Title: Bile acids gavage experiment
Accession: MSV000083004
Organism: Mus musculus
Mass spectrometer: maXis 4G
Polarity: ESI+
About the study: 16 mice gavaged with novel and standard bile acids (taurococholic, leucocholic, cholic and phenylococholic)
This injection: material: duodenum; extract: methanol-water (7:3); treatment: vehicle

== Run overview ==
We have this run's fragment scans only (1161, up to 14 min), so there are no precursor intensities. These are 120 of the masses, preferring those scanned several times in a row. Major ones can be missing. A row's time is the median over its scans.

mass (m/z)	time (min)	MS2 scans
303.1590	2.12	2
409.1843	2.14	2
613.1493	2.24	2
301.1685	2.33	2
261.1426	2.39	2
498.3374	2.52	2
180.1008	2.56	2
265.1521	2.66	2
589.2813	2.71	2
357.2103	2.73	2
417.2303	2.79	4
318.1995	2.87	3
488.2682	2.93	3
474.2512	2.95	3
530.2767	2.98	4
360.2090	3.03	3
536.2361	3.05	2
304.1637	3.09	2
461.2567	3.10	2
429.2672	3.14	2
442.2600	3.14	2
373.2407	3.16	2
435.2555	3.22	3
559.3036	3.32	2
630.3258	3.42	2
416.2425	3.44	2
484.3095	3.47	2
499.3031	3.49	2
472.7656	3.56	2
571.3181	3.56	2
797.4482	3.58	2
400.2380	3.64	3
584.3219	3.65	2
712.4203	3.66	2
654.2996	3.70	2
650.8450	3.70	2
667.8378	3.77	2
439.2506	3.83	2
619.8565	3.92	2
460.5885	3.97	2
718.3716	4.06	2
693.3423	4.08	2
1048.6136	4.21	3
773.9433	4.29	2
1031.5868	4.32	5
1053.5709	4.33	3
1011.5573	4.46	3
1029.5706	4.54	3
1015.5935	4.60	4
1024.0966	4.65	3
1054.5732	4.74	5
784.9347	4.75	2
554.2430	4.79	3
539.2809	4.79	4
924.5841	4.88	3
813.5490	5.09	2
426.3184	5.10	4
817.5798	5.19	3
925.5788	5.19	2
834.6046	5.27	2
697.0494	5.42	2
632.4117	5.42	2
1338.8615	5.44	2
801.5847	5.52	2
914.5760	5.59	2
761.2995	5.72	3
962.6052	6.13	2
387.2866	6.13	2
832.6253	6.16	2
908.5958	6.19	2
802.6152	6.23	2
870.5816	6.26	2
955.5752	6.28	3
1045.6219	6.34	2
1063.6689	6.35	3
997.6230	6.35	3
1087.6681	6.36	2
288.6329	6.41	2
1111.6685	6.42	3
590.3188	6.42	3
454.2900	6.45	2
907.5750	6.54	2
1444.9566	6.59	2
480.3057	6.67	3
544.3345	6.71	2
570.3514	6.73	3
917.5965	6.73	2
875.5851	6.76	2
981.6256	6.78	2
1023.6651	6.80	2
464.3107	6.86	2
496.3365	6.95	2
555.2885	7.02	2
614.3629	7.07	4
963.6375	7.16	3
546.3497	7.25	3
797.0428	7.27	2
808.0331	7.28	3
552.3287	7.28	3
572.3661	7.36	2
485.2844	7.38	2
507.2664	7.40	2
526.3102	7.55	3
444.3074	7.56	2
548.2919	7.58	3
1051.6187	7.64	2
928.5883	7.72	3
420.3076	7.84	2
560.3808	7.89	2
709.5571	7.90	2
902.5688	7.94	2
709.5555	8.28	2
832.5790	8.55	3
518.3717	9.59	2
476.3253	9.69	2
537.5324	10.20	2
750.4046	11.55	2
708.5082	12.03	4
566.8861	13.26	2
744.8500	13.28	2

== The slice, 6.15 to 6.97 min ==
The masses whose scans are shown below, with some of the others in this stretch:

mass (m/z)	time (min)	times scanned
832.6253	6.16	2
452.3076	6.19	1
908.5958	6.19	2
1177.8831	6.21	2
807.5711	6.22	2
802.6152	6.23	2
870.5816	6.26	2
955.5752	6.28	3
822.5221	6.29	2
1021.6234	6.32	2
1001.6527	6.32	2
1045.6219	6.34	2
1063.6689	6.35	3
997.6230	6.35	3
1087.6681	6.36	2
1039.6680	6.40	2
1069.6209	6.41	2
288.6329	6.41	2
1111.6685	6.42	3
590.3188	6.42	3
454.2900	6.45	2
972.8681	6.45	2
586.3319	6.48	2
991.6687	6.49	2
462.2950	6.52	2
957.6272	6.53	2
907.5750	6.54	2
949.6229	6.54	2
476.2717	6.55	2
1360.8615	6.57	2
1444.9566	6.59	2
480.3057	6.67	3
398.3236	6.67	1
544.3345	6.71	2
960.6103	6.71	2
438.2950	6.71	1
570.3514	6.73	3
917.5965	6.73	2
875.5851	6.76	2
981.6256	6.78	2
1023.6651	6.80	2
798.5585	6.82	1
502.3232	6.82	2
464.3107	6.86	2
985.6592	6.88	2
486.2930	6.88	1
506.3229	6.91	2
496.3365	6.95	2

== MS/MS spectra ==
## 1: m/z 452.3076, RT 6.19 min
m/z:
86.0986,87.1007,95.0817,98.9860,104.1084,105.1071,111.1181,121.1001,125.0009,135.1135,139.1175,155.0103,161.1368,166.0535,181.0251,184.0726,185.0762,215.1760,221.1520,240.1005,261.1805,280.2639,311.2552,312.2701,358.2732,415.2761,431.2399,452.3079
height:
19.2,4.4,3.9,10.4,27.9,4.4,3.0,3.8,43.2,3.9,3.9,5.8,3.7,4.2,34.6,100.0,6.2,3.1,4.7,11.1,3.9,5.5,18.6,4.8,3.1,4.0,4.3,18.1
Ion formula probably C22H47NO6P+. A better scan would help confirm this. Confidence 0.73.
Peaks: m/z 155.0103 C3H8O5P+; m/z 181.0251 C5H10O5P+; m/z 184.0726 C5H15NO4P+; m/z 221.1520 C14H21O2+; m/z 280.2639 C18H34NO+; m/z 452.3079 C22H47NO6P+ (precursor)

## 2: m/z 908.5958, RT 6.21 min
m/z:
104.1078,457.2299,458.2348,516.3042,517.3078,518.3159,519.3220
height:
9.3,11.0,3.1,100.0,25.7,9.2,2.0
Ion formula probably C50H87NO11P+. A better scan would help confirm this. Confidence 0.69.

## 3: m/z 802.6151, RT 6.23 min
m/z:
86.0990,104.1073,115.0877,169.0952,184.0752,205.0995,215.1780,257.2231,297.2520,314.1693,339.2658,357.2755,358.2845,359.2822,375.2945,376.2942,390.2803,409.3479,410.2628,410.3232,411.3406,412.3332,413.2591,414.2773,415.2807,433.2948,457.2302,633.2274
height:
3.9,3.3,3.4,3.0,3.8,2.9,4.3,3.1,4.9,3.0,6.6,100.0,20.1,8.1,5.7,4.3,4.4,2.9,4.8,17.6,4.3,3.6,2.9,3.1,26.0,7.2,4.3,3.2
Ion formula C48H84NO8+; adduct and structure open. Another ion of the same compound would help confirm this.

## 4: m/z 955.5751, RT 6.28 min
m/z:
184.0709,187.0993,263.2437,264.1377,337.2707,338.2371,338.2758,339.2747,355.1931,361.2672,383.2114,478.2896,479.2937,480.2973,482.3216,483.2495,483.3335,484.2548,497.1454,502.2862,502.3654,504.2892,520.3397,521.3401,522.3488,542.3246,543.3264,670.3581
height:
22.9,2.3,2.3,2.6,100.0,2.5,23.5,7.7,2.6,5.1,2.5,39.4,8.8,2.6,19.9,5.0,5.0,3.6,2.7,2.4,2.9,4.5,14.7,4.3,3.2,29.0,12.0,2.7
Ion formula probably C46H89N2O14P2+. Confidence 0.61.
Peaks: m/z 337.2707 C16H37N2O5+; m/z 361.2672 C18H37N2O5+; m/z 482.3216 C23H49NO7P+; m/z 542.3246 C28H49NO7P+

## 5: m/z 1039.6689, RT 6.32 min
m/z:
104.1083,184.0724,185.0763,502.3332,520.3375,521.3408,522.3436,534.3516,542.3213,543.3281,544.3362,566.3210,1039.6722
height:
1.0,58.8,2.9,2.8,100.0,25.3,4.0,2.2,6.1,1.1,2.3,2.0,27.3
Ion formula probably C52H101N2O14P2+. A better scan would help confirm this. Some main peaks are unassigned, so the spectrum may be mixed.

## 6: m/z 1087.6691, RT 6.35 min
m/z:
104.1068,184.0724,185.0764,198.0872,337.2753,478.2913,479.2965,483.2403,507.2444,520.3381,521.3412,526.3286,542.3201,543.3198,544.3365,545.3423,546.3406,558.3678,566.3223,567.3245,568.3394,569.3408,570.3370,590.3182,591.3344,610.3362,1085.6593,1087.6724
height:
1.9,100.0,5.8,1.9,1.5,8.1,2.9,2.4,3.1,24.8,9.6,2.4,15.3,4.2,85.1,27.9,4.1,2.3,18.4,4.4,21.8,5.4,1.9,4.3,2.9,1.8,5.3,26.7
Ion formula C56H101N2O14P2+; adduct and structure open. Some main peaks are unassigned, so the spectrum may be mixed.

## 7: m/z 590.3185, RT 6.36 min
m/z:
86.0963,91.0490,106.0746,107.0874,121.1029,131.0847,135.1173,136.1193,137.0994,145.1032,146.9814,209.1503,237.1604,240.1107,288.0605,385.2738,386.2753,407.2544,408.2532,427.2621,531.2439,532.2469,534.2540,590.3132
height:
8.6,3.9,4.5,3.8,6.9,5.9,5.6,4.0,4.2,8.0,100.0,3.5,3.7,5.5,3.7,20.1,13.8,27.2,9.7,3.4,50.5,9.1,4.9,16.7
Tentatively the lipid LPC 22:6 (C30H50NO7P, [M+Na]+). Confidence 0.56.
Peaks: m/z 86.0963 C5H12N+; m/z 131.0847 C10H11+; m/z 135.1173 C10H15+; m/z 146.9814 C2H5NaO4P+; m/z 385.2738 C25H37O3+; m/z 531.2439 C27H41NaO7P+ (loss of C3H9N); m/z 590.3132 C30H50NNaO7P+ (precursor)

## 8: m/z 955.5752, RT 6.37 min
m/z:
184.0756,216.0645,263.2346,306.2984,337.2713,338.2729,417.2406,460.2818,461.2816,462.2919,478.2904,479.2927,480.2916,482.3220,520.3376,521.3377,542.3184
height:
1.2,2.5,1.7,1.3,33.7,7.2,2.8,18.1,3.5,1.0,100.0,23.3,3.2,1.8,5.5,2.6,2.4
Ion formula probably C46H89N2O14P2+. Confidence 0.82. Class: Glycerophospholipids.
Peaks: m/z 337.2713 C21H37O3+; m/z 478.2904 C23H45NO7P+

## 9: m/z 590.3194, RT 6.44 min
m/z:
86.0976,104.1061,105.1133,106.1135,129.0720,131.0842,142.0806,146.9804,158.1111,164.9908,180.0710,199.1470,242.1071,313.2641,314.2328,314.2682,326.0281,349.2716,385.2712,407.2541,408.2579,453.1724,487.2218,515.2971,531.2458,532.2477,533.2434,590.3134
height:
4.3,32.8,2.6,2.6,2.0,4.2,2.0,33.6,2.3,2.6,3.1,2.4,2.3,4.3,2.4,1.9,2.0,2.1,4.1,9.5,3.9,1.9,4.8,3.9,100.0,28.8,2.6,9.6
Tentatively the lipid LPC 22:6 (C30H50NO7P, [M+Na]+). Confidence 0.62.
Peaks: m/z 104.1061 C5H14NO+; m/z 131.0842 C10H11+; m/z 487.2218 C25H37NaO6P+ (loss of C5H13NO); m/z 531.2458 C27H41NaO7P+ (loss of C3H9N); m/z 590.3134 C30H50NNaO7P+ (precursor)

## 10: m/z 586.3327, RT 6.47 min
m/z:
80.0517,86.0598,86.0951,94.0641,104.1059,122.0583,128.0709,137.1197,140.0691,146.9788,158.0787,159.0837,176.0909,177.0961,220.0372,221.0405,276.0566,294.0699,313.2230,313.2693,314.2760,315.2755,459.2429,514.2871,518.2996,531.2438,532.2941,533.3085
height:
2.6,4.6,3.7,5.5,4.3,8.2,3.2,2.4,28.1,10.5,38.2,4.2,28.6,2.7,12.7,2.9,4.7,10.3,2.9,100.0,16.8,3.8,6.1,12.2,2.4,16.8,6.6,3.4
Ion formula probably C26H53NO11P+. A better scan would help confirm this. Some main peaks are unassigned, so the spectrum may be mixed.

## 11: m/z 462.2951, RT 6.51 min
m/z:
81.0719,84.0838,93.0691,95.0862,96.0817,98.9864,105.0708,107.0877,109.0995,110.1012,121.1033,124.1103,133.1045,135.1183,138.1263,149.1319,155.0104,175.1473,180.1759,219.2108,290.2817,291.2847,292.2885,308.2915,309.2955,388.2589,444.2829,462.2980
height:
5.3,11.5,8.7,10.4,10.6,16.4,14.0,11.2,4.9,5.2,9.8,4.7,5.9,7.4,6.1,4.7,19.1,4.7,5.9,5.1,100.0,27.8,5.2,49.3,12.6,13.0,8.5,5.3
Ion formula probably C23H45NO6P+. A better scan would help confirm this.

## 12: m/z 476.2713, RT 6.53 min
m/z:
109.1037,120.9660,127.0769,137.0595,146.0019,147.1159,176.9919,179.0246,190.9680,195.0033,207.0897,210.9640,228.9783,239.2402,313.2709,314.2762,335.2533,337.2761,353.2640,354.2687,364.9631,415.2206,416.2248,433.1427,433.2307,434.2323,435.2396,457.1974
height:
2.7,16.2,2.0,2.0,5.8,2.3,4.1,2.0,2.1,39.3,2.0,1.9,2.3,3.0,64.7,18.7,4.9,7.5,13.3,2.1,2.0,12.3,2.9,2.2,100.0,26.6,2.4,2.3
Tentatively the lipid LPE 16:0 (C21H44NO7P, [M+Na]+). Confidence 0.56.
Peaks: m/z 176.9919 C3H7NaO5P+; m/z 195.0033 C3H9NaO6P+; m/z 335.2533 C19H36NaO3+ (loss of C2H8NO4P); m/z 353.2640 C19H38NaO4+ (loss of C2H6NO3P); m/z 415.2206 C19H37NaO6P+ (loss of C2H7NO); m/z 433.2307 C19H39NaO7P+ (loss of C2H5N)

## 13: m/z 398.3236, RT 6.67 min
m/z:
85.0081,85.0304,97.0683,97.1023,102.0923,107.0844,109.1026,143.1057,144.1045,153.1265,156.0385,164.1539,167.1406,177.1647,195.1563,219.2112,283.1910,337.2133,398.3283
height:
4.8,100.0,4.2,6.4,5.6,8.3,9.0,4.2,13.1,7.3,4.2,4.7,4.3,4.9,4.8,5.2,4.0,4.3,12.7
Ion formula C23H44NO4+; adduct and structure open. Some main peaks are unassigned, so the spectrum may be mixed.

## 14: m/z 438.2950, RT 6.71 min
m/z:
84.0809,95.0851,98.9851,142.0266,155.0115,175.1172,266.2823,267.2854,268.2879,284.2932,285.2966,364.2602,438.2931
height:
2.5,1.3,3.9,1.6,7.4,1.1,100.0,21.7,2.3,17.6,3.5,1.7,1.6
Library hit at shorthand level: LPE O-16:1 | C21H44NO6P | [M+H]+. The chain is known only by its carbons and double bonds. (ether lysophosphatidylethanolamine).
Peaks: m/z 84.0809 C5H10N+; m/z 95.0851 C7H11+; m/z 142.0266 C2H9NO4P+; m/z 266.2823 C18H36N+ (loss of C3H9O6P); m/z 284.2932 C18H38NO+ (loss of C3H7O5P); m/z 364.2602 C18H39NO4P+ (loss of C3H6O2); m/z 438.2931 C21H45NO6P+ (precursor)

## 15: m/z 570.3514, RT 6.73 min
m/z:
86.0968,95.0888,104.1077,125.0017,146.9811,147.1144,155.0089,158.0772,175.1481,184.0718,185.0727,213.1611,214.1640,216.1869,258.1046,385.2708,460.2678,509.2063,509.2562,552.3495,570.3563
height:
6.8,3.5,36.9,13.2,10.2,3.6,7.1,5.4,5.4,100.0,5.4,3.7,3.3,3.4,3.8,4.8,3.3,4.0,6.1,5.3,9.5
Likely the lipid LPC 22:5 (C30H52NO7P, [M+H]+). Confidence 0.86.
Peaks: m/z 86.0968 C5H12N+; m/z 104.1077 C5H14NO+; m/z 175.1481 C13H19+; m/z 184.0718 C5H15NO4P+; m/z 570.3563 C30H53NO7P+ (precursor)

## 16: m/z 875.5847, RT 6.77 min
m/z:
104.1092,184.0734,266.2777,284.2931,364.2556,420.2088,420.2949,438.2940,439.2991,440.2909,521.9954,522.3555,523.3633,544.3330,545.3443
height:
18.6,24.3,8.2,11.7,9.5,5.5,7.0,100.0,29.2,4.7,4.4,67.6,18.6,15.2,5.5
Comes out with scan 14, and together they fit one molecule, C21H44NO6P, as [M+H]+ there and [2M+H]+ here. The ion is then C42H89N2O12P2+.
Peaks: m/z 184.0734 C5H15NO4P+; m/z 284.2931 C18H38NO+; m/z 440.2909 C24H43NO4P+; m/z 522.3555 C26H53NO7P+; m/z 523.3633 C27H57O5P2+

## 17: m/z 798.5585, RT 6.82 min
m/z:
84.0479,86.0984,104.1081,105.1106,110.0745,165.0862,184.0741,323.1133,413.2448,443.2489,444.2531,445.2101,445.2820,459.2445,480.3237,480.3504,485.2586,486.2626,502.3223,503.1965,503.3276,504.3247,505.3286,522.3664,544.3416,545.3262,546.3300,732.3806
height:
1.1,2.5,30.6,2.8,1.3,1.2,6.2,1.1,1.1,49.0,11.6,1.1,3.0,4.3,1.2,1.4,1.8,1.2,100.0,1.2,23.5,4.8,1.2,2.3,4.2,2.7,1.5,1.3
Ion formula probably C44H81NO9P+. The call may need more than this one scan.

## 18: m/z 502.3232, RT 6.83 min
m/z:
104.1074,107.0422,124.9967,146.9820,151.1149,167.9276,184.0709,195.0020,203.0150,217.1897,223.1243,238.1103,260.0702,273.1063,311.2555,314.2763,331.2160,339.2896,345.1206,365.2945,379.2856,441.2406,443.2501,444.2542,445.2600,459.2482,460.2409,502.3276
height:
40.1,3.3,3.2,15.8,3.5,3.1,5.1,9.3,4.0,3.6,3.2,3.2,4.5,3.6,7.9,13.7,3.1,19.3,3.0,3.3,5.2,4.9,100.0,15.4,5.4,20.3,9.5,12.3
Ion C24H50NNaO6P+, likely [M+Na]+ of C24H50NO6P; structure open. Confidence 0.87. Class: Glycerophospholipids.
Peaks: m/z 104.1074 C5H14NO+; m/z 146.9820 C2H5NaO4P+; m/z 195.0020 C3H9NaO6P+; m/z 339.2896 C21H39O3+; m/z 443.2501 C21H41NaO6P+ (loss of C3H9N); m/z 502.3276 C24H50NNaO6P+ (precursor)

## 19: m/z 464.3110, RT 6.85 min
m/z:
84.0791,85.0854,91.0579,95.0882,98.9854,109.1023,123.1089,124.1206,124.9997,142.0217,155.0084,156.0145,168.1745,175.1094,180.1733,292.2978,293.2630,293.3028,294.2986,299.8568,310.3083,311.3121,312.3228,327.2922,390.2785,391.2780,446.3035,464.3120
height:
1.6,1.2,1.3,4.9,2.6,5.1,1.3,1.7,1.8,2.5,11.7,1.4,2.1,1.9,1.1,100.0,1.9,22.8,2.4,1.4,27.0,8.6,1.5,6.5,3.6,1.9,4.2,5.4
Likely the lipid LPE O-18:2 (C23H46NO6P, [M+H]+). A better scan would help confirm this. Confidence 0.75.
Peaks: m/z 292.2978 C20H38N+ (loss of C3H9O6P); m/z 310.3083 C20H40NO+ (loss of C3H7O5P); m/z 446.3035 C23H45NO5P+ (loss of H2O); m/z 464.3120 C23H47NO6P+ (precursor)

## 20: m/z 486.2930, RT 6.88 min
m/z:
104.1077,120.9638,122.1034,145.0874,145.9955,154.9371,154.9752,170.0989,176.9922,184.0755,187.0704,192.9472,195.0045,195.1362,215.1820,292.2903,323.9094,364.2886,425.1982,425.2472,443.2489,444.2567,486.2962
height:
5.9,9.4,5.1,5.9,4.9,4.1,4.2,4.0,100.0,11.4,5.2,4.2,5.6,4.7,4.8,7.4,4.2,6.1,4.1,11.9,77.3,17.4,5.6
Comes out with scan 19, and together they fit one molecule, C23H46NO6P, as [M+H]+ there and [M+Na]+ here. Tentatively the lipid LPE O-18:2 (C23H46NO6P, [M+Na]+). A better scan would help confirm this. Confidence 0.65.
Peaks: m/z 104.1077 C5H14NO+; m/z 176.9922 C3H7NaO5P+; m/z 184.0755 C12H10NO+; m/z 195.1362 C10H20NaO2+; m/z 486.2962 C23H46NNaO6P+ (precursor)

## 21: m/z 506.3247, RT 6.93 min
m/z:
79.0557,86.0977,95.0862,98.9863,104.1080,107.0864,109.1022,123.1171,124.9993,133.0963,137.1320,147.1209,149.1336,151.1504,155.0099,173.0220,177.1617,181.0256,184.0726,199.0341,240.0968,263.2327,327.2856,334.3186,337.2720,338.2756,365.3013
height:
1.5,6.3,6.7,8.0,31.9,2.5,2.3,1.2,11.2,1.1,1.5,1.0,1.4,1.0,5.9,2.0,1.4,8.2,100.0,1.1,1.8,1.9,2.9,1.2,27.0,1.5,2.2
Ion C25H49NO7P+, likely [M+H]+ of C25H48NO7P; structure open. Confidence 0.93. Class: Glycerophospholipids.
Peaks: m/z 95.0862 C7H11+; m/z 124.9993 C2H6O4P+; m/z 155.0099 C3H8O5P+; m/z 181.0256 C5H10O5P+; m/z 184.0726 C5H15NO4P+; m/z 337.2720 C21H37O3+ (loss of C4H12NO4P)

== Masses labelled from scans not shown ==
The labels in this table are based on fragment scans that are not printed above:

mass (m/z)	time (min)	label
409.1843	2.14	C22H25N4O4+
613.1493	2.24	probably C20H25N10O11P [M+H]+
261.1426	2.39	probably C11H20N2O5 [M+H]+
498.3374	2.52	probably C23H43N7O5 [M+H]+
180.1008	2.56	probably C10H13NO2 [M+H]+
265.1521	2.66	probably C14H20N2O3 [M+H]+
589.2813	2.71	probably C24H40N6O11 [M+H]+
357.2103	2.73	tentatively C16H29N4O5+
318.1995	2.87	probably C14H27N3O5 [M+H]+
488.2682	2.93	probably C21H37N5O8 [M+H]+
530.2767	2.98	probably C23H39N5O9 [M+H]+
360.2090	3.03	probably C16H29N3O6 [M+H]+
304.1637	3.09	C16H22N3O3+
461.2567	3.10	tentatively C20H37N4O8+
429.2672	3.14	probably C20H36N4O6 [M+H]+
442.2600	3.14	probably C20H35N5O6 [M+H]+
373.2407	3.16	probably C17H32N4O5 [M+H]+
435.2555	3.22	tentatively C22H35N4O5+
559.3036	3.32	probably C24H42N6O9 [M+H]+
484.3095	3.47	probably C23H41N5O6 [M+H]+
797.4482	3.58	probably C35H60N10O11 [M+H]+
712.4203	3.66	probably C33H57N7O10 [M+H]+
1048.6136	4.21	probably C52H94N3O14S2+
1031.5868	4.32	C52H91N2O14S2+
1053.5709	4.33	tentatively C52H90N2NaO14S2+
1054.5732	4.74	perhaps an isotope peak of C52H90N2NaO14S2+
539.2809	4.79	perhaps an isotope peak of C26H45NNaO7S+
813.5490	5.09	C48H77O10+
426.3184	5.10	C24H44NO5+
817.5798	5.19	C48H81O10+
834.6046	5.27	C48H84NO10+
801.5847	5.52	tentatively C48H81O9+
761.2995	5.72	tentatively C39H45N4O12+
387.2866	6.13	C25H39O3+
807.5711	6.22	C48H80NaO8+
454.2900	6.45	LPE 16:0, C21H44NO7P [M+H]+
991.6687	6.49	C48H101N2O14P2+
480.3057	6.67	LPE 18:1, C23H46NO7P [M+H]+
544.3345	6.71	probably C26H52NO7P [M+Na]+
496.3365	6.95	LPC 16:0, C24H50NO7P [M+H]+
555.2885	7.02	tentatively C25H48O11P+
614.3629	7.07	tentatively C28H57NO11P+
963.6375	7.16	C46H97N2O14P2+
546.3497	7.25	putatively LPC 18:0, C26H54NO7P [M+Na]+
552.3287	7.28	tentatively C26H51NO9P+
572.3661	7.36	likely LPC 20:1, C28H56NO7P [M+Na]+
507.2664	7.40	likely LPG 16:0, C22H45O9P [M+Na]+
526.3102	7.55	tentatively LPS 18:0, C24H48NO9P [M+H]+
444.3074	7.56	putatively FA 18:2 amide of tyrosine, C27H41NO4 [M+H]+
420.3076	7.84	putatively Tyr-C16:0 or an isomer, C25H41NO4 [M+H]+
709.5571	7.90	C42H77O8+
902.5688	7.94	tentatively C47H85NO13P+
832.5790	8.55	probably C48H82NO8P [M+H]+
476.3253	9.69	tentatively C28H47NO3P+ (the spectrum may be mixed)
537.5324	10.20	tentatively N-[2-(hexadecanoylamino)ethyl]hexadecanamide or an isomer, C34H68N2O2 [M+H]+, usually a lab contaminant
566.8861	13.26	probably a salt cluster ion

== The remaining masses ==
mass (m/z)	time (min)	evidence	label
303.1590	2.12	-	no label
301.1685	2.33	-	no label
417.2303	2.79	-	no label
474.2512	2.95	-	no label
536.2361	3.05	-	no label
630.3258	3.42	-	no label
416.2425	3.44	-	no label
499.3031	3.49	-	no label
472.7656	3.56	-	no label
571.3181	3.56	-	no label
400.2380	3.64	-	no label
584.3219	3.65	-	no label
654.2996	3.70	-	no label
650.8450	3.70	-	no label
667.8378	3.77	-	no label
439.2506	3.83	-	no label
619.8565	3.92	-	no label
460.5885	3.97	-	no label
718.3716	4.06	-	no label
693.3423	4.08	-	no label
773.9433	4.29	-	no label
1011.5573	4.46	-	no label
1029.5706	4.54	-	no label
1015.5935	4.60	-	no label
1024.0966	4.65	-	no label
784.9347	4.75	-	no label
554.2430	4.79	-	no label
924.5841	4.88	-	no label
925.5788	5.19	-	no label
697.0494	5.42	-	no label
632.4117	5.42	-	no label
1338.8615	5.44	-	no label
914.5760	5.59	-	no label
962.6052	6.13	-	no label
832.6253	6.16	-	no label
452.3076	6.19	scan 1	tentatively C22H47NO6P+
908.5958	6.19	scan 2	tentatively C50H87NO11P+
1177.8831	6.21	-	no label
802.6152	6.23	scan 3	probably C48H84NO8+
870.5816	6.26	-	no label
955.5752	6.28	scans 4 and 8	tentatively C46H89N2O14P2+
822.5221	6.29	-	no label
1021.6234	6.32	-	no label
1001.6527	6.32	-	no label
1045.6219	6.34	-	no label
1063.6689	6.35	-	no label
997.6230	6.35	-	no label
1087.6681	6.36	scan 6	probably C56H101N2O14P2+ (the spectrum may be mixed)
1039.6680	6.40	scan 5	tentatively C52H101N2O14P2+ (the spectrum may be mixed)
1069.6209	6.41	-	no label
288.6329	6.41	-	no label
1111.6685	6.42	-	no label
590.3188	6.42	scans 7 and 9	tentatively LPC 22:6, C30H50NO7P [M+Na]+
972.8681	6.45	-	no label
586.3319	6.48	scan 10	tentatively C26H53NO11P+ (the spectrum may be mixed)
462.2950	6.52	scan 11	tentatively C23H45NO6P+
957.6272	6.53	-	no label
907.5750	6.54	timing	probably [2M+H]+ of the molecule that gives 476.2717 (tentatively LPE 16:0)
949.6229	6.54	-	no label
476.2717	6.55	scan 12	tentatively LPE 16:0, C21H44NO7P [M+Na]+
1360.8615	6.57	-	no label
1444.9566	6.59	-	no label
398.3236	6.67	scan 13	probably C23H44NO4+ (the spectrum may be mixed)
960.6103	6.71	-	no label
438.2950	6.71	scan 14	putatively LPE O-16:1, C21H44NO6P [M+H]+
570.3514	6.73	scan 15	likely LPC 22:5, C30H52NO7P [M+H]+
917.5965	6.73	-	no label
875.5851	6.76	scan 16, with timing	probably [2M+H]+ of the molecule that gives 438.2950 (putatively LPE O-16:1)
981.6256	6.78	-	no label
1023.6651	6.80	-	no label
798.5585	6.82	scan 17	tentatively C44H81NO9P+
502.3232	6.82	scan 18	probably C24H50NO6P [M+Na]+
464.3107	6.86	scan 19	likely LPE O-18:2, C23H46NO6P [M+H]+
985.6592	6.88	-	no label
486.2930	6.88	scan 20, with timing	probably [M+Na]+ of the molecule that gives 464.3107 (likely LPE O-18:2)
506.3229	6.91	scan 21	probably C25H48NO7P [M+H]+
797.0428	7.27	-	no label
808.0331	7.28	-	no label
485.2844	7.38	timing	probably [M+H]+ of the molecule that gives 507.2664 (likely LPG 16:0)
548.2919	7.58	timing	probably [M+Na]+ of the molecule that gives 526.3102 (tentatively LPS 18:0)
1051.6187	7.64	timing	probably [2M+H]+ of the molecule that gives 526.3102 (tentatively LPS 18:0)
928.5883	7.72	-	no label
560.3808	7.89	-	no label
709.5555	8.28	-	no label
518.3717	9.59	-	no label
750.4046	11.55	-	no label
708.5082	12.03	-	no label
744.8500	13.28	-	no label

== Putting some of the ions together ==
- At 6.55 min, 2 masses probably come from one molecule, tentatively LPE 16:0 (C21H44NO7P): 476.2717 [M+Na]+ and 907.5750 [2M+H]+.
- At 6.71 min, 2 masses probably come from one molecule, putatively LPE O-16:1 (C21H44NO6P): 438.2950 [M+H]+ and 875.5851 [2M+H]+.
- At 6.86 min, 2 masses probably come from one molecule, likely LPE O-18:2 (C23H46NO6P): 464.3107 [M+H]+ and 486.2930 [M+Na]+.
- At 7.40 min, 2 masses probably come from one molecule, likely LPG 16:0 (C22H45O9P): 507.2664 [M+Na]+ and 485.2844 [M+H]+.
- At 7.55 min, 3 masses probably come from one molecule, tentatively LPS 18:0 (C24H48NO9P): 526.3102 [M+H]+, 548.2919 [M+Na]+ and 1051.6187 [2M+H]+.